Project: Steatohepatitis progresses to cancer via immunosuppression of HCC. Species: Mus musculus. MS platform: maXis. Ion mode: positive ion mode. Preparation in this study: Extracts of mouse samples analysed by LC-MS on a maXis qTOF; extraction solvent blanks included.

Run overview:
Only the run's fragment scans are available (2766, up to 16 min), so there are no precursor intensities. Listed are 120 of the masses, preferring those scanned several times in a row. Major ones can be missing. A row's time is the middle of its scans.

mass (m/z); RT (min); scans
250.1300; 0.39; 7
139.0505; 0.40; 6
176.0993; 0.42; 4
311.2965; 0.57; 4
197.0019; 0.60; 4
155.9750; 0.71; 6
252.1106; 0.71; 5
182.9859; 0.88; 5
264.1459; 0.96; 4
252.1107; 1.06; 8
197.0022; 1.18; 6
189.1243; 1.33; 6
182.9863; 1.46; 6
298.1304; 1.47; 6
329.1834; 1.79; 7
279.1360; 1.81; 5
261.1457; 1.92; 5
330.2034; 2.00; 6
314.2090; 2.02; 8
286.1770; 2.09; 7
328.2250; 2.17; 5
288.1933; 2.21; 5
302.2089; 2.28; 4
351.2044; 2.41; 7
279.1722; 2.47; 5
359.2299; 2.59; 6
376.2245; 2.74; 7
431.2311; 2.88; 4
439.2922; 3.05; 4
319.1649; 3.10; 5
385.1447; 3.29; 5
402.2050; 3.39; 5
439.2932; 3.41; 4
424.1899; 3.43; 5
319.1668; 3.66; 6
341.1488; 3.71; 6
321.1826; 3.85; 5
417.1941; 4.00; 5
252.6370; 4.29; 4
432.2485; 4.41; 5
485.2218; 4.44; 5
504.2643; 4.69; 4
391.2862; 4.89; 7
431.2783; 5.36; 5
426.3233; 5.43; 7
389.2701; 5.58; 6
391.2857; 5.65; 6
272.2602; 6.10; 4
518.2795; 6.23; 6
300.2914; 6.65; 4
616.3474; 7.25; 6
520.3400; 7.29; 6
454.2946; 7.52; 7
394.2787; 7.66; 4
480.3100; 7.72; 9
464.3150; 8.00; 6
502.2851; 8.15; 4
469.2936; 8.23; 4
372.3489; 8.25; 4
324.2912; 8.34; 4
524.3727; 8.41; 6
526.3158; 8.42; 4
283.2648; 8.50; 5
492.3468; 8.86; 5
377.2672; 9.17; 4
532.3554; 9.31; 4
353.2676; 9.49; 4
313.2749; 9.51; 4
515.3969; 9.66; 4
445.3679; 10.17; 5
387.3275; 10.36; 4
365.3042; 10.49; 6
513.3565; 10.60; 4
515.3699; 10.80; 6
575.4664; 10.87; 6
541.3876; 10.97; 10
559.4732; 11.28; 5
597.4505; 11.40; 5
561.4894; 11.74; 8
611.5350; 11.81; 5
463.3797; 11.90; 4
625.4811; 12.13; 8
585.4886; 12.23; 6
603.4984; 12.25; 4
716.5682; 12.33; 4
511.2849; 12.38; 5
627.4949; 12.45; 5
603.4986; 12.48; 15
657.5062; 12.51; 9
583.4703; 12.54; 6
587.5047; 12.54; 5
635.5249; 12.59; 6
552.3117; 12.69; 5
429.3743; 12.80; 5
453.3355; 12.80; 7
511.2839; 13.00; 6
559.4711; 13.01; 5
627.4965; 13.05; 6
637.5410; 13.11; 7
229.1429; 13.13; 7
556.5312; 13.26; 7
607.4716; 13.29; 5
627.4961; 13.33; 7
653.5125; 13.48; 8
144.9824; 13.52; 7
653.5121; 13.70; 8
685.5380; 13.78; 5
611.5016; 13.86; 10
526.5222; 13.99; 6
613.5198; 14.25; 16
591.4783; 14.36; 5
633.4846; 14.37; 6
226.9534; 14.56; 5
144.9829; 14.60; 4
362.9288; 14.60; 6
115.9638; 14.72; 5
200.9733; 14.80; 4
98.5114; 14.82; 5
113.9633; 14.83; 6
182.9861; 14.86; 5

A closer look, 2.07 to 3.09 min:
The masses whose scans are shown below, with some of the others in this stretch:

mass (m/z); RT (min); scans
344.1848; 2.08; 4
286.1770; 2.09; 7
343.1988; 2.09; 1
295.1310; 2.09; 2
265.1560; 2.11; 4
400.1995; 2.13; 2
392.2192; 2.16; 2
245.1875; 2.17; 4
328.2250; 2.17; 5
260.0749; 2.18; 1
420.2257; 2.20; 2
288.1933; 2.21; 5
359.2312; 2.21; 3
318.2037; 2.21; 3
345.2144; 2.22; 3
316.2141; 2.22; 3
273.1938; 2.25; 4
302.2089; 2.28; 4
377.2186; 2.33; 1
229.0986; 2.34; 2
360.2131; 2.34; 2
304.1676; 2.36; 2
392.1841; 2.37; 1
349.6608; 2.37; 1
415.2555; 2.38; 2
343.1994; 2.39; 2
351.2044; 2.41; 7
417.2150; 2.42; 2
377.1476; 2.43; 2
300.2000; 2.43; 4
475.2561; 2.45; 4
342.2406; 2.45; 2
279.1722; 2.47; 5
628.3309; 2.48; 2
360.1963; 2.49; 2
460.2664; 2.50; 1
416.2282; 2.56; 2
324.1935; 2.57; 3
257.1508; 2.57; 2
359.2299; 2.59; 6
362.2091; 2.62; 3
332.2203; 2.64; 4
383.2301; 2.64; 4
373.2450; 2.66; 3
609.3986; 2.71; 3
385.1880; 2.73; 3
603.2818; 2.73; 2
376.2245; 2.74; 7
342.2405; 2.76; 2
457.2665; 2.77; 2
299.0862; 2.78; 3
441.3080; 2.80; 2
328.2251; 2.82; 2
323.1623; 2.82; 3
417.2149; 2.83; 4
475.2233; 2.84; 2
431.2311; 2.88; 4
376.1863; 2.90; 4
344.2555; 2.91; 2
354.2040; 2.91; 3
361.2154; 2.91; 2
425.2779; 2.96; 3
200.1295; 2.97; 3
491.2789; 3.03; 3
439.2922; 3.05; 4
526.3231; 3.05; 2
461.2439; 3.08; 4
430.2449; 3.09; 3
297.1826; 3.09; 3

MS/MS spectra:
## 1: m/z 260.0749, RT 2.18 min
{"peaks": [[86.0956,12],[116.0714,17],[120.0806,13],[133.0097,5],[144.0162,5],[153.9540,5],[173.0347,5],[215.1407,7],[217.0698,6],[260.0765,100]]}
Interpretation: Neutral losses: HNCO to 217.0698. Formula candidates: C14H14NO2S+ 0.65. Top candidate: [M+H]+ of C14H13NO2S. If C14H14NO2S+: fragment formulas: 217.0698 C13H13OS+, 120.0806 C8H10N+. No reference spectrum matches.

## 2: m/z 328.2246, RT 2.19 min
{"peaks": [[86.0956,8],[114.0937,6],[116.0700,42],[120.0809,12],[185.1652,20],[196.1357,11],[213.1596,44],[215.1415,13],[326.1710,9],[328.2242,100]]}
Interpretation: Tentatively Ile-Val-Pro, CCC(C)C(N)C(=O)NC(C(=O)N1CCCC1C(=O)O)C(C)C or a related isomer (C16H29N3O4, [M+H]+). (p = 0.51).
Peak formulas, by exact mass:
- 328.2242: precursor
- 215.1415: C13H17N3+•
- 213.1596: C11H21N2O2+
- 185.1652: C10H21N2O+
- 120.0809: C8H10N+
- 116.0700: C5H10NO2+
- 86.0956: C5H12N+
Candidates for C16H29N3O4 [M+H]+, with the chance of each:
- Leu-Val-Pro, CC(C)CC(N)C(=O)NC(C(=O)N1CCCC1C(=O)O)C(C)C: 0.06
- Ile-Val-Pro, CCC(C)C(N)C(=O)NC(C(=O)N1CCCC1C(=O)O)C(C)C: 0.06
- none of these: 0.88

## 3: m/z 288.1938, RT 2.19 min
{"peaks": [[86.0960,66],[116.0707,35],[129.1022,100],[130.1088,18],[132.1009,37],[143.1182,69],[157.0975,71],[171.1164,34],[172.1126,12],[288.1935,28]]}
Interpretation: Likely formula C13H25N3O4 ([M+H]+, ion C13H26N3O4+). A better scan would help confirm this. (p = 0.75).
Peak formulas, by exact mass:
- 288.1935: precursor
- 172.1126: C12H14N+
- 157.0975: C7H13N2O2+
- 143.1182: C7H15N2O+
- 129.1022: C6H13N2O+
- 116.0707: C5H10NO2+
- 86.0960: C5H12N+
Candidates for C13H25N3O4 [M+H]+, with the chance of each:
- Ile-Gly-Val, CCC(C)C(N)C(=O)NCC(=O)NC(C(=O)O)C(C)C: 0.10
- Gly-Ile-Val, CCC(C)C(NC(=O)CN)C(=O)NC(C(=O)O)C(C)C: 0.06
- Gly-Leu-Val, CC(C)CC(NC(=O)CN)C(=O)NC(C(=O)O)C(C)C: 0.04
- Leu-Gly-Val, CC(C)CC(N)C(=O)NCC(=O)NC(C(=O)O)C(C)C: 0.04
- none of these: 0.76

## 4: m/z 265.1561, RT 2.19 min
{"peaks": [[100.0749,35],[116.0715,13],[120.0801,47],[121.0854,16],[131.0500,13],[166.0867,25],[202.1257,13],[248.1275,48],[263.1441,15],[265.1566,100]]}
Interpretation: Likely formula C14H20N2O3 ([M+H]+, ion C14H21N2O3+). (p = 0.89).
Peak formulas, by exact mass:
- 265.1566: precursor
- 248.1275: C14H18NO3+ (NH3 lost)
- 166.0867: C9H12NO2+ (C5H9NO lost)
- 131.0500: C9H7O+
- 120.0801: C8H10N+
- 116.0715: C5H10NO2+
- 100.0749: C5H10NO+

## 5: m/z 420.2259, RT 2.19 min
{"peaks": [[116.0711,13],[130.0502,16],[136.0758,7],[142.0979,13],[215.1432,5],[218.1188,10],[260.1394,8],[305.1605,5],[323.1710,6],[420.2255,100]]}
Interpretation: Likely formula C20H29N5O5 ([M+H]+, ion C20H30N5O5+). A better scan would help confirm this. (p = 0.84).
Peak formulas, by exact mass:
- 420.2255: precursor
- 323.1710: C15H23N4O4+ (C5H7NO lost)
- 305.1605: C15H21N4O3+
- 260.1394: C14H18N3O2+
- 218.1188: C13H16NO2+
- 215.1432: C15H19O+
- 142.0979: C6H12N3O+
- 136.0758: C8H10NO+
- 130.0502: C5H8NO3+
- 116.0711: C5H10NO2+
Candidates for C20H29N5O5 [M+H]+, with the chance of each:
- NC(N)=NCCCCC(=O)NC(Cc1ccc(O)cc1)C(=O)N1CCCC1C(=O)O (in silico): 0.19
- none of these: 0.81

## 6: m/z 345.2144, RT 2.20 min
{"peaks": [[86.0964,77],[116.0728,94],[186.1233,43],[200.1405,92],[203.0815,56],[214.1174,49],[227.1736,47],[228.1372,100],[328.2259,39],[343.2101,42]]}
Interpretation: Ion formula probably C15H29N4O5+. A better scan would help confirm this.

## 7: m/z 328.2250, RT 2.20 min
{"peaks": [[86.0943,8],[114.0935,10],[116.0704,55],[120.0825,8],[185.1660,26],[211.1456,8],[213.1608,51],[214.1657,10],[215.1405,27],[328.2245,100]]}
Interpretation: Tentatively Ile-Val-Pro, CCC(C)C(N)C(=O)NC(C(=O)N1CCCC1C(=O)O)C(C)C or a related isomer (C16H29N3O4, [M+H]+). (p = 0.50).
Peak formulas, by exact mass:
- 328.2245: precursor
- 215.1405: C10H19N2O3+
- 213.1608: C11H21N2O2+
- 211.1456: C11H19N2O2+
- 185.1660: C10H21N2O+
- 116.0704: C5H10NO2+
Candidates for C16H29N3O4 [M+H]+, with the chance of each:
- Leu-Val-Pro, CC(C)CC(N)C(=O)NC(C(=O)N1CCCC1C(=O)O)C(C)C: 0.06
- Ile-Val-Pro, CCC(C)C(N)C(=O)NC(C(=O)N1CCCC1C(=O)O)C(C)C: 0.06
- none of these: 0.88

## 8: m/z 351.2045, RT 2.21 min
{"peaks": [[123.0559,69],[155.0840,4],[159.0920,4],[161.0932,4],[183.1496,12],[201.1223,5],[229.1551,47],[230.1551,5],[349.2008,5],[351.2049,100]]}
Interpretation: Likely formula C17H26N4O4 ([M+H]+, ion C17H27N4O4+). A better scan would help confirm this. (p = 0.83).
Peak formulas, by exact mass:
- 351.2049: precursor
- 230.1551: C15H20NO+
- 229.1551: C11H21N2O3+
- 183.1496: C10H19N2O+
- 161.0932: C6H13N2O3+
- 159.0920: C10H11N2+
- 123.0559: C6H7N2O+

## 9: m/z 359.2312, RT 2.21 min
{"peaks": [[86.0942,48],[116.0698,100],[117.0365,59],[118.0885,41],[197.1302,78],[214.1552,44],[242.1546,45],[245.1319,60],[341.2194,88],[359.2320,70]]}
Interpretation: Likely formula C16H30N4O5 ([M+H]+, ion C16H31N4O5+). A better scan would help confirm this. (p = 0.91).
Peak formulas, by exact mass:
- 359.2320: precursor
- 341.2194: C16H29N4O4+ (H2O lost)
- 242.1546: C14H18N4+•
- 214.1552: C10H20N3O2+
- 197.1302: C10H17N2O2+

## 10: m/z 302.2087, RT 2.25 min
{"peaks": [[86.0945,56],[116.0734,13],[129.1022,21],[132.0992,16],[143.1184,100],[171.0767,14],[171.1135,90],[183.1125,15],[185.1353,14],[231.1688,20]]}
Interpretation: Likely formula C14H27N3O4 ([M+H]+, ion C14H28N3O4+). A better scan would help confirm this. (p = 0.93).
Peak formulas, by exact mass:
- 183.1125: C9H15N2O2+
- 171.1135: C8H15N2O2+
- 171.0767: C7H11N2O3+
- 143.1184: C7H15N2O+
- 129.1022: C6H13N2O+
Candidates for C14H27N3O4 [M+H]+, with the chance of each:
- Ala-Leu-Val, CC(C)CC(NC(=O)C(C)N)C(=O)NC(C(=O)O)C(C)C: 0.16
- Ala-Ile-Val, CCC(C)C(NC(=O)C(C)N)C(=O)NC(C(=O)O)C(C)C: 0.08
- Ala-Val-Leu, CC(C)CC(NC(=O)C(NC(=O)C(C)N)C(C)C)C(=O)O: 0.03
- none of these: 0.73

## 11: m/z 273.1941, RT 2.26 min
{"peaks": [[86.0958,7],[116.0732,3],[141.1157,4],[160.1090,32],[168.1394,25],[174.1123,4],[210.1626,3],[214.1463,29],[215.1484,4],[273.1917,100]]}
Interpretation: Likely formula C12H24N4O3 ([M+H]+, ion C12H25N4O3+). (p = 0.93). Class: Carboxylic acids and derivatives. A better scan would help confirm this.
Peak formulas, by exact mass:
- 273.1917: precursor
- 174.1123: C8H16NO3+ (C4H9N3 lost)
- 168.1394: C10H18NO+
- 160.1090: C6H14N3O2+
- 86.0958: C5H12N+
Candidates for C12H24N4O3 [M+H]+, with the chance of each:
- CCC(C)C(NC(=O)CCCCNC(=N)N)C(=O)O (in silico): 0.11
- CC(C)CC(NC(=O)CCCCNC(=N)N)C(=O)O (in silico): 0.07
- none of these: 0.82

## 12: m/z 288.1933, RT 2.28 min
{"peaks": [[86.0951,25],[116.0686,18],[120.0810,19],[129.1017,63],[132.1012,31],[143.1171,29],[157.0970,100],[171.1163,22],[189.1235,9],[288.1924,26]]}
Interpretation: Likely formula C13H25N3O4 ([M+H]+, ion C13H26N3O4+). A better scan would help confirm this. (p = 0.78).
Peak formulas, by exact mass:
- 288.1924: precursor
- 189.1235: C8H17N2O3+ (C5H9NO lost)
- 157.0970: C7H13N2O2+
- 132.1012: C6H14NO2+
- 129.1017: C6H13N2O+
- 120.0810: C8H10N+
Candidates for C13H25N3O4 [M+H]+, with the chance of each:
- Gly-Val-Leu, CC(C)CC(NC(=O)C(NC(=O)CN)C(C)C)C(=O)O: 0.10
- Val-Gly-Ile, CCC(C)C(NC(=O)CNC(=O)C(N)C(C)C)C(=O)O: 0.05
- Gly-Val-Ile, CCC(C)C(NC(=O)C(NC(=O)CN)C(C)C)C(=O)O: 0.03
- none of these: 0.82

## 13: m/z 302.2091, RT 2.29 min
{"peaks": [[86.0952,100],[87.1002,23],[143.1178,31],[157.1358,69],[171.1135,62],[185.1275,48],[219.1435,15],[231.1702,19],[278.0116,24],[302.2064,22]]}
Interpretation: The ion is C14H28N3O4+. A better scan would help confirm this.

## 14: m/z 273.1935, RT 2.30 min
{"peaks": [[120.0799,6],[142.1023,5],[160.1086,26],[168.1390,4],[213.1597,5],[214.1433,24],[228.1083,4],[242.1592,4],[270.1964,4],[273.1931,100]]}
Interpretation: The ion is C12H25N4O3+. A better scan would help confirm this.

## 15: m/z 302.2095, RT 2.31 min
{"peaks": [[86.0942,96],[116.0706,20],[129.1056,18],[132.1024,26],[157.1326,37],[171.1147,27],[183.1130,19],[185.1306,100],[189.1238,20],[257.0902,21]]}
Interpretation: The ion is C14H28N3O4+. A better scan would help confirm this. Much of the strong signal is not assigned to this ion.

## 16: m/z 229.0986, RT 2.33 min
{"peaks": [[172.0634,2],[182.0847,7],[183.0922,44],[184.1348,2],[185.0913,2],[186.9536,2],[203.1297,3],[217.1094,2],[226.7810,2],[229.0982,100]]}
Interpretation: [M+H]+ of C13H12N2O2; best candidate, uncertain: CC1=NC(C(=O)O)Cc2c1[nH]c1ccccc21. A better scan would help confirm this. (p = 0.67).
Peak formulas, by exact mass:
- 229.0982: precursor
- 183.0922: C12H11N2+ (CH2O2 lost)
- 182.0847: C12H10N2+•
Candidates for C13H12N2O2 [M+H]+, with the chance of each:
- CC1=NC(C(=O)O)Cc2c1[nH]c1ccccc21: 0.67
- none of these: 0.33

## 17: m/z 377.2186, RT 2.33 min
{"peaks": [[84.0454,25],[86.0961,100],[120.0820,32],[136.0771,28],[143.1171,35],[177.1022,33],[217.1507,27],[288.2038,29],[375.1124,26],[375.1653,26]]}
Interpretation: By mass alone: 120.0820 C8H10N+, 86.0961 C5H12N+, 84.0454 C4H6NO+. Formula: undetermined. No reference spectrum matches.

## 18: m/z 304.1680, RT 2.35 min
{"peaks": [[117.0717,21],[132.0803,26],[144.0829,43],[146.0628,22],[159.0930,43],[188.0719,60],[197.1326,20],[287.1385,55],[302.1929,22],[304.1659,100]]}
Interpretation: Tentatively Val-trp, CC(C)C(N)C(=O)NC(Cc1c[nH]c2ccccc12)C(=O)O or a related isomer (C16H21N3O3, [M+H]+). A better scan would help confirm this. (p = 0.68).
Peak formulas, by exact mass:
- 304.1659: precursor
- 287.1385: C16H19N2O3+ (NH3 lost)
- 197.1326: C15H17+
- 188.0719: C11H10NO2+
- 159.0930: C10H11N2+
- 132.0803: C9H10N+
Candidates for C16H21N3O3 [M+H]+, with the chance of each:
- Val-trp, CC(C)C(N)C(=O)NC(Cc1c[nH]c2ccccc12)C(=O)O: 0.42
- 2-(2-aminopentanoylamino)-3-(1H-indol-3-yl)propanoic acid, CCCC(N)C(=O)NC(Cc1c[nH]c2ccccc12)C(=O)O: 0.16
- tryptophylvaline, CC(C)C(NC(=O)C(N)Cc1c[nH]c2ccccc12)C(=O)O: 0.05
- none of these: 0.37

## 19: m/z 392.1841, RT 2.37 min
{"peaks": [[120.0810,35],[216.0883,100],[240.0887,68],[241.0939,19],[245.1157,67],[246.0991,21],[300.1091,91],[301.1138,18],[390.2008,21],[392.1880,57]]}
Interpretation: By mass alone: 120.0810 C8H10N+. Formula: undetermined. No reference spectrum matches.

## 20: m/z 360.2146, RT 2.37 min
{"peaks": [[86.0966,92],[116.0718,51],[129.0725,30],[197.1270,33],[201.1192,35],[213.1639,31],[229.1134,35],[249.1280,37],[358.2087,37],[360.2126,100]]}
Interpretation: The ion is C16H30N3O6+. A better scan would help confirm this.

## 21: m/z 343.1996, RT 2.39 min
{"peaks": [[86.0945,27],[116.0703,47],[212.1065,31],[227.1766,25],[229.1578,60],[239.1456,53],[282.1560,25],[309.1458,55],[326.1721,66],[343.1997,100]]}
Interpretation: The ion is C15H27N4O5+. A better scan would help confirm this.

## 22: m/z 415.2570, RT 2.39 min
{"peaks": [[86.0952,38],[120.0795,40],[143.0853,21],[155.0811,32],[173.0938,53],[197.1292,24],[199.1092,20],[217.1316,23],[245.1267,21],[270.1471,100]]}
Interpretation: By mass alone: 143.0853 C11H11+. Formula: undetermined. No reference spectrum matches.

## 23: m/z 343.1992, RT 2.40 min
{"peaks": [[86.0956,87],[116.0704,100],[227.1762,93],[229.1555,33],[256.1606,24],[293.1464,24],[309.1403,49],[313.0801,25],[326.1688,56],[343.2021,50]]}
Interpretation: Formula candidates: C15H27N4O5+ 0.52. Top candidate: [M+H]+ of C15H26N4O5. If C15H27N4O5+: fragments: 229.1555 C11H21N2O3+, 227.1762 C12H23N2O2+, 116.0704 C5H10NO2+, 86.0956 C5H12N+. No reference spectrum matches.

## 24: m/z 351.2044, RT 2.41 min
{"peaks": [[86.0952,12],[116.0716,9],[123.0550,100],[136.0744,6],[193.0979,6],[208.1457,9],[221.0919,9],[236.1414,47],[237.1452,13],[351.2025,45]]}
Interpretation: Ion formula probably C17H27N4O4+. (p = 0.54).
Peak formulas, by exact mass:
- 351.2025: precursor
- 221.0919: C11H13N2O3+
- 208.1457: C11H18N3O+
- 193.0979: C10H13N2O2+
- 123.0550: C6H7N2O+
- 116.0716: C5H10NO2+

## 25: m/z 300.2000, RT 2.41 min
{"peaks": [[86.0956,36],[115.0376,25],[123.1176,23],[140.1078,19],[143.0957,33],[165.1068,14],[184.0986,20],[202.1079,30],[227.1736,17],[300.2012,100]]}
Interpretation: By mass alone: 140.1078 C8H14NO+, 123.1176 C9H15+, 86.0956 C5H12N+. Formula: undetermined. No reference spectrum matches.

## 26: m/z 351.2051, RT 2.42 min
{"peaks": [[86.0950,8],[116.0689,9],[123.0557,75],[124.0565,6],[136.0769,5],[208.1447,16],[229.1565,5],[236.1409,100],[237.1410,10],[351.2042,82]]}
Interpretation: Ion formula probably C17H27N4O4+. (p = 0.54).
Peak formulas, by exact mass:
- 351.2042: precursor
- 236.1409: C12H18N3O2+
- 229.1565: C11H21N2O3+
- 208.1447: C11H18N3O+
- 136.0769: C8H10NO+
- 123.0557: C6H7N2O+

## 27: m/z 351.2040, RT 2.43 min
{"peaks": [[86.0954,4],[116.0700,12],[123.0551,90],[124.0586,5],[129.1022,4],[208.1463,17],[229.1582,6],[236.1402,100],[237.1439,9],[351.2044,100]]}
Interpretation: Ion formula probably C17H27N4O4+. (p = 0.54).
Peak formulas, by exact mass:
- 351.2044: precursor
- 236.1402: C12H18N3O2+
- 123.0551: C6H7N2O+
- 116.0700: C5H10NO2+

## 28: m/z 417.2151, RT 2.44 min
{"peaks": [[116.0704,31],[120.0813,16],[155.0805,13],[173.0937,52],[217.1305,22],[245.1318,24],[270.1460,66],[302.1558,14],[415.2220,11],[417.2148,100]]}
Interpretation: Likely formula C21H28N4O5 ([M+H]+, ion C21H29N4O5+). (p = 0.87).
Peak formulas, by exact mass:
- 417.2148: precursor
- 270.1460: C12H20N3O4+
- 245.1318: C19H17+
- 217.1305: C8H17N4O3+
- 120.0813: C8H10N+
- 116.0704: C5H10NO2+
Candidates for C21H28N4O5 [M+H]+, with the chance of each:
- NC(Cc1ccccc1)C(=O)N1CCCC1C(=O)NCC(=O)N1CCCC1C(=O)O: 0.21
- O=C(O)CNC(=O)C1CCCN1C(=O)C(Cc1ccccc1)NC(=O)C1CCCN1: 0.10
- O=C(NC(Cc1ccccc1)C(=O)NCC(=O)N1CCCC1C(=O)O)C1CCCN1 (in silico): 0.05
- none of these: 0.64

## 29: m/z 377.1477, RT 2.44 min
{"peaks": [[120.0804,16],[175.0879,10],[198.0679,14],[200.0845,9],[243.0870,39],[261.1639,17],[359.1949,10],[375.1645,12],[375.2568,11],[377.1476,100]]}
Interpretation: [M+H]+ of C17H20N4O6; best candidate, uncertain: Riboflavin, Cc1cc2nc3c(=O)[nH]c(=O)nc-3n(CC(O)C(O)C(O)CO)c2cc1C. (p = 0.58).
Peak formulas, by exact mass:
- 377.1476: precursor
- 200.0845: C13H12O2+•
- 175.0879: C10H11N2O+
- 120.0804: C8H10N+
Candidates for C17H20N4O6 [M+H]+, with the chance of each:
- Riboflavin, Cc1cc2nc3c(=O)[nH]c(=O)nc-3n(CC(O)C(O)C(O)CO)c2cc1C: 0.58
- Cc1ccc2c(nc3c(=O)[nH]c(=O)nc-3n2CC(O)C(O)C(O)CO)c1C: 0.07
- none of these: 0.35

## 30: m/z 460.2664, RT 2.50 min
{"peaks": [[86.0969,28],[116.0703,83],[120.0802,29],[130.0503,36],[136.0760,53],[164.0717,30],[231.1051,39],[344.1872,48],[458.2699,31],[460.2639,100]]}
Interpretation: By mass alone: 130.0503 C5H8NO3+, 116.0703 C5H10NO2+, 86.0969 C5H12N+. Formula: undetermined. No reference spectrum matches.

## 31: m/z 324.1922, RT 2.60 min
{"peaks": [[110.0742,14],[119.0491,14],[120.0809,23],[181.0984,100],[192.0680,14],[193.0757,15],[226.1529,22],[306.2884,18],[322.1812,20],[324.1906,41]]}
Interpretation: By mass alone: 120.0809 C8H10N+. Formula candidates: C16H26N3O4+ 0.11. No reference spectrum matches.

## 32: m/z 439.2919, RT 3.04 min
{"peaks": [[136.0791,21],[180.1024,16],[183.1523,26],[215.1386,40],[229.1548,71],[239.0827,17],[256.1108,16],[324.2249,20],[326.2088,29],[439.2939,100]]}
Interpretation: Ion formula probably C22H39N4O5+. (p = 0.57).
Peak formulas, by exact mass:
- 439.2939: precursor
- 326.2088: C16H28N3O4+
- 239.0827: C14H11N2O2+
- 229.1548: C11H21N2O3+
- 215.1386: C10H19N2O3+
- 180.1024: C10H14NO2+
Candidates for C22H38N4O5 [M+H]+, with the chance of each:
- CC(C)CC(N)C(=O)N1CCCC1C(=O)N1CCCC1C(=O)NC(CC(C)C)C(=O)O: 0.15
- none of these: 0.85

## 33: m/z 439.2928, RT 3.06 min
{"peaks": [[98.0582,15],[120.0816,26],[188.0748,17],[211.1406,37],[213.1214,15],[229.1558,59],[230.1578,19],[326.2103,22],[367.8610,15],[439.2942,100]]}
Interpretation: Ion formula probably C22H39N4O5+.

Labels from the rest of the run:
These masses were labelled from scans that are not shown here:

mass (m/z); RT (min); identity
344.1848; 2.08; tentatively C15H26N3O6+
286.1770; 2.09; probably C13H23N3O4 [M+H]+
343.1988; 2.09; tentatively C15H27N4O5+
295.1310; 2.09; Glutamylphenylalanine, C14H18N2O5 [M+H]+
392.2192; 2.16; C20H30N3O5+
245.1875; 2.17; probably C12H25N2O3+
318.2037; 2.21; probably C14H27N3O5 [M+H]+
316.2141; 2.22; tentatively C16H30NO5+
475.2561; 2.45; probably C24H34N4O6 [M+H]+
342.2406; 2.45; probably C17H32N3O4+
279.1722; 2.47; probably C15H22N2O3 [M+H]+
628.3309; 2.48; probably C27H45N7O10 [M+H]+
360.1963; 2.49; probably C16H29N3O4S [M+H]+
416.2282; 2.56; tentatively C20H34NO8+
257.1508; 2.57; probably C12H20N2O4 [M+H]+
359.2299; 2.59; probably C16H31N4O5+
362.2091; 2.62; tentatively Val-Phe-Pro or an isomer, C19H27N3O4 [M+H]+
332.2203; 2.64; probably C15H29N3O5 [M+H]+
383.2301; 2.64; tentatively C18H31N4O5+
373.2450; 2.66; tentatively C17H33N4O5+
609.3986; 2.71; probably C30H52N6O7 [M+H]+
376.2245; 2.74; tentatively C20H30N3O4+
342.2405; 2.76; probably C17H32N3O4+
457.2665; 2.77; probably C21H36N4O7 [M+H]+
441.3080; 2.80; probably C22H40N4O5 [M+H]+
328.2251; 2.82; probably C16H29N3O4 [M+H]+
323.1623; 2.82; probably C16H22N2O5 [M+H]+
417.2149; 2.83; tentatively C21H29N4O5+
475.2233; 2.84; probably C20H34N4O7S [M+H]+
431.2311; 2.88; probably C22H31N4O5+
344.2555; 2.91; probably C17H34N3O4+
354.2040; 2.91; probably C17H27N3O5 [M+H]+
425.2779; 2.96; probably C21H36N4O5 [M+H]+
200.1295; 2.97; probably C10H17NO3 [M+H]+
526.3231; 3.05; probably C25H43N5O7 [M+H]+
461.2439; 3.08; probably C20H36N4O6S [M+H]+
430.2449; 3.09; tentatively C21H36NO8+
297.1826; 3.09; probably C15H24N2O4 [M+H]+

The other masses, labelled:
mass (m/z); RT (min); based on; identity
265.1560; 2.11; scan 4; probably C14H20N2O3 [M+H]+
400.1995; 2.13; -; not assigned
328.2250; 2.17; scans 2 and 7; tentatively Ile-Val-Pro or an isomer, C16H29N3O4 [M+H]+
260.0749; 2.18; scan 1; not assigned
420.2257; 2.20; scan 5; probably C20H29N5O5 [M+H]+
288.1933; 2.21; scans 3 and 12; probably C13H25N3O4 [M+H]+
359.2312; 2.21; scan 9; probably C16H30N4O5 [M+H]+
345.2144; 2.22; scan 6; tentatively C15H29N4O5+
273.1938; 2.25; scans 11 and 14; probably C12H24N4O3 [M+H]+
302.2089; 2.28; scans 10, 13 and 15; probably C14H27N3O4 [M+H]+
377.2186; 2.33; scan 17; not assigned
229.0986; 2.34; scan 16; tentatively CC1=NC(C(=O)O)Cc2c1[nH]c1ccccc21, C13H12N2O2 [M+H]+
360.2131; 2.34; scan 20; probably C16H30N3O6+
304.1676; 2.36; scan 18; tentatively Val-trp or an isomer, C16H21N3O3 [M+H]+
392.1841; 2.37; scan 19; not assigned
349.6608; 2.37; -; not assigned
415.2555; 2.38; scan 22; not assigned
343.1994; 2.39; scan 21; probably C15H27N4O5+
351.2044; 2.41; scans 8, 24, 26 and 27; probably C17H26N4O4 [M+H]+
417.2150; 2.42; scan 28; probably C21H28N4O5 [M+H]+
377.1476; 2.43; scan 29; tentatively Riboflavin, C17H20N4O6 [M+H]+
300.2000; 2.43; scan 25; not assigned
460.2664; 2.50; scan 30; not assigned
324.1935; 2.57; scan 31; not assigned
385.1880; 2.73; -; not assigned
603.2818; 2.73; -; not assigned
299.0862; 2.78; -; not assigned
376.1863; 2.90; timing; probably [M+Na]+ of the molecule that gives 354.2040 (C17H27N3O5)
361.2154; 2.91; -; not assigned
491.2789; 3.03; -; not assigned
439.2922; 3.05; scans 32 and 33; tentatively C22H39N4O5+

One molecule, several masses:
- At 2.91 min, 2 masses probably come from one molecule, C17H27N3O5: 354.2040 [M+H]+ and 376.1863 [M+Na]+.